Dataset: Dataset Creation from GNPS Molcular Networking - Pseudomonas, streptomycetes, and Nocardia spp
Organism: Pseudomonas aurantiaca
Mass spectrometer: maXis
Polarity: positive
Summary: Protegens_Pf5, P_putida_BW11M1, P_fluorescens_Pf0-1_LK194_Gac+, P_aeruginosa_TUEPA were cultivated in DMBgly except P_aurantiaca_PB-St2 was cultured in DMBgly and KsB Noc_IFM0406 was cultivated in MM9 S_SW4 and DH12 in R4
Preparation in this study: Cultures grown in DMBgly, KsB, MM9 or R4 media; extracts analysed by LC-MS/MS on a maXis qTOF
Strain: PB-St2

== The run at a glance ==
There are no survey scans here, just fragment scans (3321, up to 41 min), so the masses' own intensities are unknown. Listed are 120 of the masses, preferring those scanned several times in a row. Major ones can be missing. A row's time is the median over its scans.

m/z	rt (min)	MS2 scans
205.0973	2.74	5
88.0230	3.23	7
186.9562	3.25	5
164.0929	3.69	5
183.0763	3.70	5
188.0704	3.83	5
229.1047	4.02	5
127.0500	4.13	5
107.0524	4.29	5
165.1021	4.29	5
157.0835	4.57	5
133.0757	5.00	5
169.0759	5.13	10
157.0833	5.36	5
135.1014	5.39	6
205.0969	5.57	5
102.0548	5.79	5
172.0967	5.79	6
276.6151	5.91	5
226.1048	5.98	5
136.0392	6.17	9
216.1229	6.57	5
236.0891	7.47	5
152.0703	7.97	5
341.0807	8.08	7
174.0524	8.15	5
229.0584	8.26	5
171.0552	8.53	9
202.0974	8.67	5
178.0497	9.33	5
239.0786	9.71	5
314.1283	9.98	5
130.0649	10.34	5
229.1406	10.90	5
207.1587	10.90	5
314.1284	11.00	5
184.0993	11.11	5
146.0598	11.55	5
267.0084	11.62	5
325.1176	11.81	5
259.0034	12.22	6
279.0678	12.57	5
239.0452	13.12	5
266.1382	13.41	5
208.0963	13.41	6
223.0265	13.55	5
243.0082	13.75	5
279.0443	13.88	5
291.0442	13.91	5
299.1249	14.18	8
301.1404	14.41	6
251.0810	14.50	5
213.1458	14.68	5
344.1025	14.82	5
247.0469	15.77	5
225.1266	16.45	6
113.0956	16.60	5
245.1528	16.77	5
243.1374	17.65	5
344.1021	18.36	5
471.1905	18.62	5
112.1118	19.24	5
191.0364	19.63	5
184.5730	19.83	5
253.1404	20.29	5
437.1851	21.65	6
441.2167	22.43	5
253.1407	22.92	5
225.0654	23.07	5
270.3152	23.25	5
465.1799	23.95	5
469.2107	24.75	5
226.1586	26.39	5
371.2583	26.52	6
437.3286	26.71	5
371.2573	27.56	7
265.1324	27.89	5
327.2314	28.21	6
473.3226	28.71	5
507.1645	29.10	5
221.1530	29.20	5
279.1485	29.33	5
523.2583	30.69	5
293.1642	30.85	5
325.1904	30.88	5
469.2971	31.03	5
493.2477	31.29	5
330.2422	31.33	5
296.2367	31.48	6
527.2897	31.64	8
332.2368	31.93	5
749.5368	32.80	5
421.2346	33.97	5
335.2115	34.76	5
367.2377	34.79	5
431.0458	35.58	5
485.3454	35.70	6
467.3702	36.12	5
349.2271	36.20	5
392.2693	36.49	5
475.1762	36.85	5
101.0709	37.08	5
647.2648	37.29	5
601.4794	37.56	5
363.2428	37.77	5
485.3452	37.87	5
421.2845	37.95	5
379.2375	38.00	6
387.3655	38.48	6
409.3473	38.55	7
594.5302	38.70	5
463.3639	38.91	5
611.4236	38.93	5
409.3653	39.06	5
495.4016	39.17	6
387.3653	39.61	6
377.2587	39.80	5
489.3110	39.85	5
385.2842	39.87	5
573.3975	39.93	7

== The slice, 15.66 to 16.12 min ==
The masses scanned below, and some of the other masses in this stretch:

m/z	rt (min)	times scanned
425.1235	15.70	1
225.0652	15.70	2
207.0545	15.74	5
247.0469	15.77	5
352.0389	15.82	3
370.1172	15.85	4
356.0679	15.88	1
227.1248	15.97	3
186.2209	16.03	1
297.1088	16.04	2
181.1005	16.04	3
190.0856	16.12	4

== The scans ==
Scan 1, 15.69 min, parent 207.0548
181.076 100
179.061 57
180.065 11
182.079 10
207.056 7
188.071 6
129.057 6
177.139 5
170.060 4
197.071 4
The ion is C13H7N2O+. Some main peaks are unassigned, so the spectrum may be mixed.

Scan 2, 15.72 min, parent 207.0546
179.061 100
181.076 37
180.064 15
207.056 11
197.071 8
The ion is C13H7N2O+. Confidence 1.00.
Fragment ions:
- 179.061 C12H7N2+ loss of CO
- 207.056 precursor

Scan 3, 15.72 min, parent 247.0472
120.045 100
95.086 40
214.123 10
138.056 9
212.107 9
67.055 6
Tentatively phenazine-1-carboxylic acid, O=C(O)c1cccc2nc3ccccc3nc12 or a related isomer (C13H8N2O2, [M+Na]+). A better scan would help confirm this. Confidence 0.61.
Chance of each structure for C13H8N2O2 [M+Na]+:
- phenazine-1-carboxylic acid, O=C(O)c1cccc2nc3ccccc3nc12 21%
- other 79%
Fragment ions:
- 120.045 C7H6NO+

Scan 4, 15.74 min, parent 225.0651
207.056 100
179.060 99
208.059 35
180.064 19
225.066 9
Comes out with scan 3, and together they fit one molecule, C13H8N2O2, as [M+Na]+ there and [M+H]+ here. phenazine-1-carboxylic acid, C13H8N2O2, [M+H]+, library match (level 2). SMILES c1ccc2nc3cccc(C(=O)O)c3nc2c1. (Organoheterocyclic compounds / Diazanaphthalenes).
Fragment ions:
- 179.060 C12H7N2+ loss of CH2O2
- 207.056 C13H7N2O+ loss of H2O
- 225.066 precursor

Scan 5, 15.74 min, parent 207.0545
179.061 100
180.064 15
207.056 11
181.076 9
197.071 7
Elutes with scan 4, and the two masses fit one molecule, C13H8N2O2, as [M+H]+ there and [M+H-H2O]+ here. That would make the ion C13H7N2O+.
Fragment ions:
- 179.061 C12H7N2+ loss of CO
- 207.056 precursor

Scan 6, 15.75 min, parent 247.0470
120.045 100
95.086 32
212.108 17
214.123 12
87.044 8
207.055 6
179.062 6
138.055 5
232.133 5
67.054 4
Appears at about the same time as scan 4, and the two masses fit one molecule, C13H8N2O2, as [M+H]+ there and [M+Na]+ here. Tentatively phenazine-1-carboxylic acid, O=C(O)c1cccc2nc3ccccc3nc12 or a related isomer (C13H8N2O2, [M+Na]+). A better scan would help confirm this. Confidence 0.62.
Chance of each structure for C13H8N2O2 [M+Na]+:
- phenazine-1-carboxylic acid, O=C(O)c1cccc2nc3ccccc3nc12 21%
- other 79%
Fragment ions:
- 120.045 C7H6NO+
- 179.062 C12H7N2+ loss of CHNaO2
- 207.055 C13H7N2O+ loss of HNaO

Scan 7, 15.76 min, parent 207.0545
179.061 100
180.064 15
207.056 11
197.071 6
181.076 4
Comes out with scan 4, and the two masses fit one molecule, C13H8N2O2, as [M+H]+ there and [M+H-H2O]+ here. So this ion is probably C13H7N2O+.
Fragment ions:
- 179.061 C12H7N2+ loss of CO
- 207.056 precursor

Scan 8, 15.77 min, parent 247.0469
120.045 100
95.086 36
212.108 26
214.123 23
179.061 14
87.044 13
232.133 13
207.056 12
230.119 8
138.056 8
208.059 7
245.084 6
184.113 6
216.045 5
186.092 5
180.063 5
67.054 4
Appears at about the same time as scan 4, and the two masses fit one molecule, C13H8N2O2, as [M+H]+ there and [M+Na]+ here. Tentatively phenazine-1-carboxylic acid, O=C(O)c1cccc2nc3ccccc3nc12 or a related isomer (C13H8N2O2, [M+Na]+). A better scan would help confirm this. Confidence 0.62.
Chance of each structure for C13H8N2O2 [M+Na]+:
- phenazine-1-carboxylic acid, O=C(O)c1cccc2nc3ccccc3nc12 21%
- other 79%
Fragment ions:
- 120.045 C7H6NO+
- 179.061 C12H7N2+ loss of CHNaO2
- 207.056 C13H7N2O+ loss of HNaO

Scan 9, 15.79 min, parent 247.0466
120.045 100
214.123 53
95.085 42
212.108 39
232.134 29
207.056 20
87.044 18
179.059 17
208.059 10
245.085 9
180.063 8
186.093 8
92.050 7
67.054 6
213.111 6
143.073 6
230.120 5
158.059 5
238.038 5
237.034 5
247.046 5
Elutes with scan 4, and together they fit one molecule, C13H8N2O2, as [M+H]+ there and [M+Na]+ here. So this ion is probably C13H8N2NaO2+.

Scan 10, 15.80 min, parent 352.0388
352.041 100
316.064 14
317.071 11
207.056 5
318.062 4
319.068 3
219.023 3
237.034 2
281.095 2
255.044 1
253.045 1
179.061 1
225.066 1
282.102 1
Ion C19H12Cl2N3+, likely [M+H]+ of C19H11Cl2N3; structure open. Confidence 0.86.
Chance of each structure for C19H11Cl2N3 [M+H]+:
- Cc1cc(-c2ccc(Cl)c(Cl)c2)n2c(nc3ccccc32)c1C#N 9%
- Clc1ccc2[nH]cc(-c3nccc4c3[nH]c3ccc(Cl)cc34)c2c1 (in silico) 9%
- Clc1ccc2c(-c3nccc4c3[nH]c3ccc(Cl)cc34)c[nH]c2c1 (in silico) 5%
- other 77%
Fragment ions:
- 179.061 C12H7N2+
- 237.034 C15H8ClN+•
- 282.102 C19H12N3+ loss of Cl2
- 316.064 C19H11ClN3+ loss of HCl
- 317.071 C19H12ClN3+•
- 352.041 precursor

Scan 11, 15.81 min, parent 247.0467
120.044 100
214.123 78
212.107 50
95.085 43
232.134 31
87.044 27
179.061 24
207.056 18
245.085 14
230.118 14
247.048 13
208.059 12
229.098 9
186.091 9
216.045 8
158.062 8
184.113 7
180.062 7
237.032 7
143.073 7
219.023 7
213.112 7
Appears at about the same time as scan 4, and the two masses fit one molecule, C13H8N2O2, as [M+H]+ there and [M+Na]+ here. The ion is then C13H8N2NaO2+.

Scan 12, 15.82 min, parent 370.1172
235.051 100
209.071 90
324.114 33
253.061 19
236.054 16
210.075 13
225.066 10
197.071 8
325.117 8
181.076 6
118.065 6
Tentative composition C22H16N3O3+. Confidence 0.51.
Fragment ions:
- 118.065 C8H8N+
- 181.076 C12H9N2+
- 197.071 C12H9N2O+
- 209.071 C13H9N2O+
- 225.066 C13H9N2O2+
- 253.061 C14H9N2O3+
- 324.114 C21H14N3O+ loss of CH2O2

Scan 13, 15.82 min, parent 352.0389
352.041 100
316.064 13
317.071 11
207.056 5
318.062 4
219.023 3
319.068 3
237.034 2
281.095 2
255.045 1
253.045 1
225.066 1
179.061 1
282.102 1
Ion C19H12Cl2N3+, likely [M+H]+ of C19H11Cl2N3; structure open. Confidence 0.86.
Chance of each structure for C19H11Cl2N3 [M+H]+:
- Cc1cc(-c2ccc(Cl)c(Cl)c2)n2c(nc3ccccc32)c1C#N 9%
- Clc1ccc2[nH]cc(-c3nccc4c3[nH]c3ccc(Cl)cc34)c2c1 (in silico) 9%
- Clc1ccc2c(-c3nccc4c3[nH]c3ccc(Cl)cc34)c[nH]c2c1 (in silico) 5%
- other 77%
Fragment ions:
- 179.061 C12H7N2+
- 237.034 C15H8ClN+•
- 282.102 C19H12N3+ loss of Cl2
- 316.064 C19H11ClN3+ loss of HCl
- 317.071 C19H12ClN3+•
- 352.041 precursor

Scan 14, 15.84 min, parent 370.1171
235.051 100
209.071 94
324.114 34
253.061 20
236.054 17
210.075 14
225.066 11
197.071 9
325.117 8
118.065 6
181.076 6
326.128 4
Tentative composition C22H16N3O3+. Confidence 0.51.
Fragment ions:
- 118.065 C8H8N+
- 181.076 C12H9N2+
- 197.071 C12H9N2O+
- 209.071 C13H9N2O+
- 225.066 C13H9N2O2+
- 253.061 C14H9N2O3+
- 324.114 C21H14N3O+ loss of CH2O2
- 326.128 C21H16N3O+ loss of CO2

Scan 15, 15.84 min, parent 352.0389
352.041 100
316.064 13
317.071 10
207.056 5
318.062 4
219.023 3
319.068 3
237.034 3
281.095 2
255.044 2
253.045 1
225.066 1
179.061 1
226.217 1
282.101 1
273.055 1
Ion C19H12Cl2N3+, likely [M+H]+ of C19H11Cl2N3; structure open. Confidence 0.85.
Chance of each structure for C19H11Cl2N3 [M+H]+:
- Cc1cc(-c2ccc(Cl)c(Cl)c2)n2c(nc3ccccc32)c1C#N 9%
- Clc1ccc2[nH]cc(-c3nccc4c3[nH]c3ccc(Cl)cc34)c2c1 (in silico) 9%
- Clc1ccc2c(-c3nccc4c3[nH]c3ccc(Cl)cc34)c[nH]c2c1 (in silico) 5%
- other 77%
Fragment ions:
- 179.061 C12H7N2+
- 237.034 C15H8ClN+•
- 316.064 C19H11ClN3+ loss of HCl
- 317.071 C19H12ClN3+•
- 352.041 precursor

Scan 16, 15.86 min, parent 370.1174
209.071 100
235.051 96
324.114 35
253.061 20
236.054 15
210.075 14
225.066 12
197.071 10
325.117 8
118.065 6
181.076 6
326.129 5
Tentative composition C22H16N3O3+. Confidence 0.51.
Fragment ions:
- 118.065 C8H8N+
- 181.076 C12H9N2+
- 197.071 C12H9N2O+
- 209.071 C13H9N2O+
- 225.066 C13H9N2O2+
- 253.061 C14H9N2O3+
- 324.114 C21H14N3O+ loss of CH2O2
- 326.129 C21H16N3O+ loss of CO2

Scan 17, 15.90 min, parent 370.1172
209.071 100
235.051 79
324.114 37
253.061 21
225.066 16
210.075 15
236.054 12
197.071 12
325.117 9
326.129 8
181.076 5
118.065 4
Tentative composition C22H16N3O3+. Confidence 0.51.
Fragment ions:
- 118.065 C8H8N+
- 181.076 C12H9N2+
- 197.071 C12H9N2O+
- 209.071 C13H9N2O+
- 225.066 C13H9N2O2+
- 253.061 C14H9N2O3+
- 324.114 C21H14N3O+ loss of CH2O2
- 326.129 C21H16N3O+ loss of CO2

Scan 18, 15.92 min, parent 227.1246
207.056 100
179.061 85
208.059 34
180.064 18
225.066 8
Tentative composition C10H20NaO4+. A better scan would help confirm this. Some main peaks are unassigned, so the spectrum may be mixed.

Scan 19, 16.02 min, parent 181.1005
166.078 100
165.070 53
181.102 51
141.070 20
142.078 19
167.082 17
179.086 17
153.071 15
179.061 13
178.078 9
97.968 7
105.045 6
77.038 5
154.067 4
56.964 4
The ion is C14H13+. Confidence 1.00.
Fragment ions:
- 77.038 C6H5+
- 141.070 C11H9+ loss of C3H4
- 142.078 C11H10+•
- 153.071 C12H9+ loss of C2H4
- 165.070 C13H9+ loss of CH4
- 166.078 C13H10+•
- 181.102 precursor

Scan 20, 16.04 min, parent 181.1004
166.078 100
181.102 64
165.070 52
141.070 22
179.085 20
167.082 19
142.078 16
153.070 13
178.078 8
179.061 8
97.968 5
The ion is C14H13+. Confidence 1.00.
Fragment ions:
- 141.070 C11H9+ loss of C3H4
- 142.078 C11H10+•
- 153.070 C12H9+ loss of C2H4
- 165.070 C13H9+ loss of CH4
- 166.078 C13H10+•
- 181.102 precursor

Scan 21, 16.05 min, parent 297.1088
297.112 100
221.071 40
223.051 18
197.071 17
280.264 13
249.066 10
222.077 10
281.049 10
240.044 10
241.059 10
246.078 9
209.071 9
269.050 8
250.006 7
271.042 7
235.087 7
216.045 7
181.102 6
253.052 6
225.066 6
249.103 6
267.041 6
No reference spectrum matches. Formula: undetermined.

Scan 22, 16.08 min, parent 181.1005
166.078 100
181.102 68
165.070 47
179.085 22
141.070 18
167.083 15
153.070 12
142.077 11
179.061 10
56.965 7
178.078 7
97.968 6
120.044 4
The ion is C14H13+. Confidence 1.00.
Fragment ions:
- 141.070 C11H9+ loss of C3H4
- 142.077 C11H10+•
- 153.070 C12H9+ loss of C2H4
- 165.070 C13H9+ loss of CH4
- 166.078 C13H10+•
- 181.102 precursor

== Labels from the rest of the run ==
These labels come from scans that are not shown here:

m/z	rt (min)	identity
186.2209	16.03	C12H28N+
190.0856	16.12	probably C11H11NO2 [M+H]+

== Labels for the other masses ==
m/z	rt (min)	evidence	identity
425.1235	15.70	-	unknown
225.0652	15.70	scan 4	putatively phenazine-1-carboxylic acid, C13H8N2O2 [M+H]+
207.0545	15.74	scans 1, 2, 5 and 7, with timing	probably [M+H-H2O]+ of the molecule that gives 225.0652 (putatively phenazine-1-carboxylic acid)
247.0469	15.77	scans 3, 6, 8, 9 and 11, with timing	probably [M+Na]+ of the molecule that gives 225.0652 (putatively phenazine-1-carboxylic acid)
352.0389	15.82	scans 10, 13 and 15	probably C19H11Cl2N3 [M+H]+
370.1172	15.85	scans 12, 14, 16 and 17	tentatively C22H16N3O3+
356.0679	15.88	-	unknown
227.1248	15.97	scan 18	tentatively C10H20NaO4+ (the spectrum may be mixed)
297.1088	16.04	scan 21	unknown
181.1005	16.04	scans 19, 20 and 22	C14H13+

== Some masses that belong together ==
- At 15.70 min, 3 masses probably come from one molecule, putatively phenazine-1-carboxylic acid (C13H8N2O2): 225.0652 [M+H]+, 247.0469 [M+Na]+ and 207.0545 [M+H-H2O]+.